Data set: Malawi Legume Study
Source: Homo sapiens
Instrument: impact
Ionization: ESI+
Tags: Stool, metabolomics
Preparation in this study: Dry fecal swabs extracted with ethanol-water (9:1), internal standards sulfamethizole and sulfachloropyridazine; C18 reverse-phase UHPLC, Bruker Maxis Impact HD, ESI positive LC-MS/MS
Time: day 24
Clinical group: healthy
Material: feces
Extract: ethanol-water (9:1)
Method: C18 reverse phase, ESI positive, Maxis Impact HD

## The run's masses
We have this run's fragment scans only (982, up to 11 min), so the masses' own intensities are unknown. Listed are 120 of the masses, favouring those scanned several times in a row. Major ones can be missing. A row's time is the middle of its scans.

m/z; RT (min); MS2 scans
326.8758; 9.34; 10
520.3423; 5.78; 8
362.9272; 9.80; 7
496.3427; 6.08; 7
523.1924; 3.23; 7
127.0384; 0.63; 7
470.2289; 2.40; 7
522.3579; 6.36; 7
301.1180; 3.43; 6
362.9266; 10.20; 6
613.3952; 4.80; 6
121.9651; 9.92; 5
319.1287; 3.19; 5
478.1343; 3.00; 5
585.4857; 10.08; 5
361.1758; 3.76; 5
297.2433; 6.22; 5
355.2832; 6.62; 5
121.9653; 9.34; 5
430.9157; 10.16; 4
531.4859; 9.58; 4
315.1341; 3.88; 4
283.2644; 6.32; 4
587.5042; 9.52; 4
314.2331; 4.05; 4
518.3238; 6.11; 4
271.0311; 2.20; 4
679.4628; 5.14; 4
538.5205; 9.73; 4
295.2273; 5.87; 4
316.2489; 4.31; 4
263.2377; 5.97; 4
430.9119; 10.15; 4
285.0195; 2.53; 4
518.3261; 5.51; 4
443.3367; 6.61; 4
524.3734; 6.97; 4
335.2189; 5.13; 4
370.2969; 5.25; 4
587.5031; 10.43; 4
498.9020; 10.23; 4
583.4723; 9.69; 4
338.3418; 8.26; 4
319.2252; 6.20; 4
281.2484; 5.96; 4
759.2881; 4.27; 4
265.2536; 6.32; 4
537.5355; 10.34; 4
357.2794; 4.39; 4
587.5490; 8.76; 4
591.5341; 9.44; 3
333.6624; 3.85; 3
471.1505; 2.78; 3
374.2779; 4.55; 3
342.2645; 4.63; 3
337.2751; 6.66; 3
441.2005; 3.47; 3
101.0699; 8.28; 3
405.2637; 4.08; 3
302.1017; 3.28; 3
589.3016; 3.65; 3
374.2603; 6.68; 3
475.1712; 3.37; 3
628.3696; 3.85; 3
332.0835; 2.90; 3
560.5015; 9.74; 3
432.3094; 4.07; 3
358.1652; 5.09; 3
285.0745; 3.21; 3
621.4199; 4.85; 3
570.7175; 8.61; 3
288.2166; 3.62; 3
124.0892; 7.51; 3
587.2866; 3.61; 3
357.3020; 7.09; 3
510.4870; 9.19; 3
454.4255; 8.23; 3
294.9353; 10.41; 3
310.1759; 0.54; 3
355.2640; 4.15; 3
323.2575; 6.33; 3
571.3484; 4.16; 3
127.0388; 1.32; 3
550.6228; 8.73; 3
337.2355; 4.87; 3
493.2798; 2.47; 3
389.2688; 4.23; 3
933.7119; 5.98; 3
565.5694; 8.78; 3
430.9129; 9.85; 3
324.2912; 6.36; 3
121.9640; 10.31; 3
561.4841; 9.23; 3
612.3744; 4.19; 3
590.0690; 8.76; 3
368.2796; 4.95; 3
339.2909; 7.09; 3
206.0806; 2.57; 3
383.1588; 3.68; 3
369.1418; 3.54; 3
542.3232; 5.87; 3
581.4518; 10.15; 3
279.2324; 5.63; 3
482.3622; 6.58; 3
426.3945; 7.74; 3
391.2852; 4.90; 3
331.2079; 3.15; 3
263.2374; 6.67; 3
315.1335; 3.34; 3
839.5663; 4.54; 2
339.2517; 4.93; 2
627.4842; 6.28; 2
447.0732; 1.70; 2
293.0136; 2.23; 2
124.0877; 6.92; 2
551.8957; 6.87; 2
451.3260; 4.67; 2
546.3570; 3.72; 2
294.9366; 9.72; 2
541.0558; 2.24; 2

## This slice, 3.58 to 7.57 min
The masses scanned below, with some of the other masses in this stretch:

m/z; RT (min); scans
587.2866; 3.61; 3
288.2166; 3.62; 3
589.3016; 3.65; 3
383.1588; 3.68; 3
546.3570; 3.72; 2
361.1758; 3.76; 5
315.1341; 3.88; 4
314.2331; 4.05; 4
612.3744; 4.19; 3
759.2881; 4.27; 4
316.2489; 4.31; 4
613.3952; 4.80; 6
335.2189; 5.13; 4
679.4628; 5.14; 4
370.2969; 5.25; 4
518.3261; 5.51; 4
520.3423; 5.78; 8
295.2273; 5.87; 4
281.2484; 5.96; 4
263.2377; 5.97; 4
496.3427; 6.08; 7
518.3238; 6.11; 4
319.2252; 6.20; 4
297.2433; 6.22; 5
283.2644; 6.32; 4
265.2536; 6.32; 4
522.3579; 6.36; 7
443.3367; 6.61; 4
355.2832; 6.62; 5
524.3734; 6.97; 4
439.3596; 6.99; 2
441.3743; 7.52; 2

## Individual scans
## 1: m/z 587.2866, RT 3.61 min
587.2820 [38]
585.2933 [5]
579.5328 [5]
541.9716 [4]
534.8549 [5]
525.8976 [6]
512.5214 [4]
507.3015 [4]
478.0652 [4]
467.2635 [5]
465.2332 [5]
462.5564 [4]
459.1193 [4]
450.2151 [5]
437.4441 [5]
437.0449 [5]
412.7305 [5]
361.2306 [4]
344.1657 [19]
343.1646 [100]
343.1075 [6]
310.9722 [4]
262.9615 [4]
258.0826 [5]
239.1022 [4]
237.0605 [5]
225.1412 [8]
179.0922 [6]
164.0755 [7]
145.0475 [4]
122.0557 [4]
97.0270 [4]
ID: Ion formula probably C33H39N4O6+.
Annotated peaks:
  587.2820 precursor
  467.2635 C26H35N4O4+
  450.2151 C29H28N3O2+
  343.1646 C19H23N2O4+
  343.1075 C21H15N2O3+
  239.1022 C11H15N2O4+
  237.0605 C9H9N4O4+

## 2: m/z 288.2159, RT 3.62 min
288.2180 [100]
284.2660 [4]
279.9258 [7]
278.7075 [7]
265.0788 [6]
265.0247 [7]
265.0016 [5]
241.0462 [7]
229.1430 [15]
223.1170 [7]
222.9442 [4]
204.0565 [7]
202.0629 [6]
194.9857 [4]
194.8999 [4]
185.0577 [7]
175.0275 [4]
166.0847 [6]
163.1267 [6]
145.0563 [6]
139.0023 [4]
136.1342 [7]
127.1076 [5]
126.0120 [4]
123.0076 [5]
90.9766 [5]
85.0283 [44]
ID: Ion formula C15H30NO4+; adduct and structure open. A better scan would help confirm this.

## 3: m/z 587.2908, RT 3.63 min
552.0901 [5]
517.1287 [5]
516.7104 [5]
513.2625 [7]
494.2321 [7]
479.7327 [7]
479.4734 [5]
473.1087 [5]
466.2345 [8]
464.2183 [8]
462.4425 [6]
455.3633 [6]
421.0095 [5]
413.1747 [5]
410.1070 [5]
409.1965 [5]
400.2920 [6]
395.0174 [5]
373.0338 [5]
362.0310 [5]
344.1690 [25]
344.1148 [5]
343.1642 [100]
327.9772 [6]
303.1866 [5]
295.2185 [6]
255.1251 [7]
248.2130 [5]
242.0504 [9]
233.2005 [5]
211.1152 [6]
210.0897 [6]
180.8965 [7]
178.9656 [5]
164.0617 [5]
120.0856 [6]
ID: C33H39N4O6+; most likely C33H38N4O6 as [M+H]+. No structure assigned. A better scan would help confirm this.
Candidates for C33H38N4O6 [M+H]+, with the chance of each:
  C=CC1=C(C)C(Cc2[nH]c(C=C3N=C(CC4NC(=O)C(C)=C4C=C)C(C)=C3CCC(=O)O)c(CCC(=O)O)c2C)NC1=O (in silico), p=0.11
  other, p=0.89
Annotated peaks:
  494.2321 C32H32NO4+ (loss of CH7N3O2)
  464.2183 C26H30N3O5+
  413.1747 C27H25O4+
  343.1642 C19H23N2O4+
  303.1866 C21H23N2+
  233.2005 C15H25N2+

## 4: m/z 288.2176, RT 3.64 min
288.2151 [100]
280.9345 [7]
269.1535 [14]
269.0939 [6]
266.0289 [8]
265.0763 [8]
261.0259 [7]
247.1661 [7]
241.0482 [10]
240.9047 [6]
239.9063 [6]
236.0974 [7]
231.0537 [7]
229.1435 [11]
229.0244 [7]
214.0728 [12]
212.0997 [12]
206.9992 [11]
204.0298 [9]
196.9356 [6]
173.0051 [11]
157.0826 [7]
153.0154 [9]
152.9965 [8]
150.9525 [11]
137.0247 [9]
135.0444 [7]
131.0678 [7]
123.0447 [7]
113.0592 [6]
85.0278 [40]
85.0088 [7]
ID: Ion formula C15H30NO4+; adduct and structure open.

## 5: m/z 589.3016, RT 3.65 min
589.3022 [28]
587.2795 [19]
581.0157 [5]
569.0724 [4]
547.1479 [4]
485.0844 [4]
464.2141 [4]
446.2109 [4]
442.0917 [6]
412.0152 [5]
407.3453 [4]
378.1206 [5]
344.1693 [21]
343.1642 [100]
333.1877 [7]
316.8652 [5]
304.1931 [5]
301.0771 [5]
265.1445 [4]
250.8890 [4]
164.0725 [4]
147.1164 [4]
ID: C33H41N4O6+; most likely C33H40N4O6 as [M+H]+. No structure assigned.
Candidates for C33H40N4O6 [M+H]+, with the chance of each:
  C=CC1=C(C)C(CC2=NC(=Cc3[nH]c(CC4NC(=O)C(C)=C4CC)c(C)c3CCC(=O)O)C(CCC(=O)O)=C2C)NC1=O, p=0.39
  C=CC1=C(C)C(=O)NC1CC1=NC(=Cc2[nH]c(CC3NC(=O)C(CC)=C3C)c(C)c2CCC(=O)O)C(CCC(=O)O)=C1C, p=0.08
  other, p=0.53
Annotated peaks:
  589.3022 precursor
  446.2109 C31H28NO2+
  343.1642 C19H23N2O4+
  147.1164 C11H15+

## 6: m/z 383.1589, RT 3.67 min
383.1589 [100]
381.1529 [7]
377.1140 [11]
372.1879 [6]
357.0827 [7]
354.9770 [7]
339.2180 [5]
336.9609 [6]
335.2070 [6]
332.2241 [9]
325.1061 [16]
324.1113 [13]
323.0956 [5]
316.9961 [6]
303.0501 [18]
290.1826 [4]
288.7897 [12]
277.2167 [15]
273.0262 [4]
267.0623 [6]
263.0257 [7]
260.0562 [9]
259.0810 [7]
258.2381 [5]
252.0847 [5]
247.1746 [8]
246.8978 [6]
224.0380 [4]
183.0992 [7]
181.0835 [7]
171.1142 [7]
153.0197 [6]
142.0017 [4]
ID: Ion formula C19H24N2NaO5+; adduct and structure open. Another ion of the same compound would help confirm this.

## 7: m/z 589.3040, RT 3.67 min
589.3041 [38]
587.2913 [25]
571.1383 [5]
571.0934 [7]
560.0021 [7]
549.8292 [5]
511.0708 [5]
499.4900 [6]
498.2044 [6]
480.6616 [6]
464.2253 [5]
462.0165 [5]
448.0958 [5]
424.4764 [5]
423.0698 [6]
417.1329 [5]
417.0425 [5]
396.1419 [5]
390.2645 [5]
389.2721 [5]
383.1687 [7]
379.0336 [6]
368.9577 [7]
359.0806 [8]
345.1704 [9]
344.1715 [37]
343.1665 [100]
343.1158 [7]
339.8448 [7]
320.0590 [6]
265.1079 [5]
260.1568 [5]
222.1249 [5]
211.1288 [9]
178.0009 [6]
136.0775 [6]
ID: Tentatively C=CC1=C(C)C(CC2=NC(=Cc3[nH]c(CC4NC(=O)C(C)=C4CC)c(C)c3CCC(=O)O)C(CCC(=O)O)=C2C)NC1=O (C33H40N4O6, [M+H]+).
Candidates for C33H40N4O6 [M+H]+, with the chance of each:
  C=CC1=C(C)C(CC2=NC(=Cc3[nH]c(CC4NC(=O)C(C)=C4CC)c(C)c3CCC(=O)O)C(CCC(=O)O)=C2C)NC1=O, p=0.68
  other, p=0.32
Annotated peaks:
  589.3041 precursor
  417.1329 C25H21O6+
  390.2645 C23H36NO4+
  383.1687 C20H23N4O4+
  343.1665 C19H23N2O4+
  211.1288 C7H19N2O5+

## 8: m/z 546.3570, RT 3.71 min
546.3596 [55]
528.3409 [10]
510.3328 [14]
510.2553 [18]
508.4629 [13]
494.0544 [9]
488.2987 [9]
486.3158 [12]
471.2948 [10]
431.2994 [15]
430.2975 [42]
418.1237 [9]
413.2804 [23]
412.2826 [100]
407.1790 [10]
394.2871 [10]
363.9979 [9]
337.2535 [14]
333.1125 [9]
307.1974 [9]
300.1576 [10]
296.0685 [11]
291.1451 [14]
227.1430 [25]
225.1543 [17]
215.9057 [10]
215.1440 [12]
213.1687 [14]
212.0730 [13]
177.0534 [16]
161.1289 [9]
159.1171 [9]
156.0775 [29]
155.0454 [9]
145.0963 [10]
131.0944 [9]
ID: Mass differences fit 2 H2O to 510.3328. By mass alone: 159.1171 C12H15+, 145.0963 C6H13N2O2+. No confident formula. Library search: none.

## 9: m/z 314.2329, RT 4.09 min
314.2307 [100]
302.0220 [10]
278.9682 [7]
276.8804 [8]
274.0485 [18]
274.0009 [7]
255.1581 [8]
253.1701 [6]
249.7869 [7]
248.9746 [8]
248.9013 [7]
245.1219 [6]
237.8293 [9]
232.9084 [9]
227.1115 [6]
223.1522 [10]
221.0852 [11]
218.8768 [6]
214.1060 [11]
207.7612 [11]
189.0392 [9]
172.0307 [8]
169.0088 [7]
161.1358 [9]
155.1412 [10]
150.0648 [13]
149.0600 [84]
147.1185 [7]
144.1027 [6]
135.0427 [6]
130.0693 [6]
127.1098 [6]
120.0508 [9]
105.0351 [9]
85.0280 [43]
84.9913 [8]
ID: Level 3: CAR 10:1 | C17H31NO4 | [M+H]+. Double-bond position and branching are not determined.
Annotated peaks:
  314.2307 precursor
  255.1581 C14H23O4+ (loss of C3H9N)
  214.1060 C10H16NO4+
  149.0600 C9H9O2+
  144.1027 C7H14NO2+
  85.0280 C4H5O2+
  84.9913 C3HO3+

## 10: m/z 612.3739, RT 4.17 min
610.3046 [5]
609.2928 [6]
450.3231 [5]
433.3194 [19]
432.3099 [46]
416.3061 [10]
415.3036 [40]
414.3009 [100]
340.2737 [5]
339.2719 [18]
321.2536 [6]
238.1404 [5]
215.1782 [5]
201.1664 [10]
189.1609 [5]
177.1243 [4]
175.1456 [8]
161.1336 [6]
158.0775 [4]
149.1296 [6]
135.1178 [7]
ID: C32H54NO10+; most likely C32H53NO10 as [M+H]+. No structure assigned.
Candidates for C32H53NO10 [M+H]+, with the chance of each:
  CC(CCC(=O)NCC(=O)O)C1CCC2C3C(O)CC4CC(OC5OC(CO)C(O)C(O)C5O)CCC4(C)C3CCC12C (in silico), p=0.09
  CC(CCC(=O)NCC(=O)O)C1CCC2C3CCC4CC(OC5OC(CO)C(O)C(O)C5O)CCC4(C)C3CC(O)C12C, p=0.06
  CC(CCC(=O)NCC(=O)O)C1CCC2C3C(OC4OC(CO)C(O)C(O)C4O)CC4CC(O)CCC4(C)C3CCC12C (in silico), p=0.03
  other, p=0.82
Annotated peaks:
  450.3231 C26H44NO5+
  433.3194 C26H43NO4+•
  432.3099 C26H42NO4+
  414.3009 C26H40NO3+
  215.1782 C16H23+

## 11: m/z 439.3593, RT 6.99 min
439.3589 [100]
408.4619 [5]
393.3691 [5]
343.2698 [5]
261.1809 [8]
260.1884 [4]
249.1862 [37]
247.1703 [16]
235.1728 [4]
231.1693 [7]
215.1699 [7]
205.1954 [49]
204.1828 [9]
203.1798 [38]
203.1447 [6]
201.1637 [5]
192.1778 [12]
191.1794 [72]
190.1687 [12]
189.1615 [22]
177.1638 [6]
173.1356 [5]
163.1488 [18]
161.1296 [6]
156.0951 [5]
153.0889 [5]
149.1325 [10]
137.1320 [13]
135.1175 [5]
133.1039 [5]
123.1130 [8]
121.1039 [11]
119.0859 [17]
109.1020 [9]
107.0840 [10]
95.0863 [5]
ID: Ion formula C30H47O2+; adduct and structure open.
Annotated peaks:
  439.3589 precursor
  249.1862 C16H25O2+
  247.1703 C16H23O2+
  205.1954 C15H25+
  203.1798 C15H23+
  201.1637 C15H21+
  191.1794 C14H23+
  177.1638 C13H21+
  163.1488 C12H19+
  149.1325 C11H17+
  137.1320 C10H17+
  135.1175 C10H15+
  119.0859 C9H11+
  109.1020 C8H13+
  95.0863 C7H11+

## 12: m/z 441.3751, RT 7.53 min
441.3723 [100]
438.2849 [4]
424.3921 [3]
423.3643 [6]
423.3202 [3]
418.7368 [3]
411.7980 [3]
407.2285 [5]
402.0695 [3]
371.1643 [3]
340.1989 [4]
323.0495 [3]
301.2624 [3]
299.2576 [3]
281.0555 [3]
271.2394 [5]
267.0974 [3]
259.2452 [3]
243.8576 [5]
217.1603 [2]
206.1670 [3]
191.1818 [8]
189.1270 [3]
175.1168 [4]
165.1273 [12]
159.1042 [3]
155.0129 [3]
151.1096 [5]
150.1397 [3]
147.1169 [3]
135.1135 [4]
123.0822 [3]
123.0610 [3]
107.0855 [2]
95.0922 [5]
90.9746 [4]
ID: Ion formula probably C30H49O2+.

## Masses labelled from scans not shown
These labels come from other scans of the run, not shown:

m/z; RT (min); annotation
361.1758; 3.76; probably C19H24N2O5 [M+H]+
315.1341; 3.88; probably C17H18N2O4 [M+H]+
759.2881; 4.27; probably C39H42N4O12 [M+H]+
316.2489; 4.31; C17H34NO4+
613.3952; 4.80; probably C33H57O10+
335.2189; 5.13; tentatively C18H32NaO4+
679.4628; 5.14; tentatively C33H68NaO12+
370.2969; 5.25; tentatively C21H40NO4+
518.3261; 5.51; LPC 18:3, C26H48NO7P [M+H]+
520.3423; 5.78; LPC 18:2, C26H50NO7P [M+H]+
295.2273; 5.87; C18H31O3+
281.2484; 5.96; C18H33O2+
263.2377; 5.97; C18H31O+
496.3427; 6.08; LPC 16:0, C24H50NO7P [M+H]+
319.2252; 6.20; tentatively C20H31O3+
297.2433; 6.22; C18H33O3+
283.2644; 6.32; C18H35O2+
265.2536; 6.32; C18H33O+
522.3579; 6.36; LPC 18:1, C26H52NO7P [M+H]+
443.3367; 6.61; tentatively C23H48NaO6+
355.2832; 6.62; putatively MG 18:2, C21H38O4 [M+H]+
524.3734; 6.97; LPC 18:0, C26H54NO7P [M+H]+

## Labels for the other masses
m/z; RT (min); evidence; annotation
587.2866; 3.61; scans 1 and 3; probably C33H38N4O6 [M+H]+
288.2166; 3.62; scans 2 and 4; probably C15H30NO4+
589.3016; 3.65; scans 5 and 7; tentatively C=CC1=C(C)C(CC2=NC(=Cc3[nH]c(CC4NC(=O)C(C)=C4CC)c(C)c3CCC(=O)O)C(CCC(=O)O)=C2C)NC1=O, C33H40N4O6 [M+H]+
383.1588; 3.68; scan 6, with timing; probably [M+Na]+ of the molecule that gives 361.1758 (C19H24N2O5)
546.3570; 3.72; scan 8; not assigned
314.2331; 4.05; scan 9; CAR 10:1, C17H31NO4 [M+H]+
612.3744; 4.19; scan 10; probably C32H53NO10 [M+H]+
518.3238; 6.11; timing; probably [M+Na]+ of the molecule that gives 496.3427 (LPC 16:0)
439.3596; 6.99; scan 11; C30H47O2+
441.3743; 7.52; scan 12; tentatively C30H49O2+

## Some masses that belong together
- At 3.76 min, 2 masses probably come from one molecule, C19H24N2O5: 361.1758 [M+H]+ and 383.1588 [M+Na]+.
- At 6.08 min, 2 masses probably come from one molecule, LPC 16:0 (C24H50NO7P): 496.3427 [M+H]+ and 518.3238 [M+Na]+.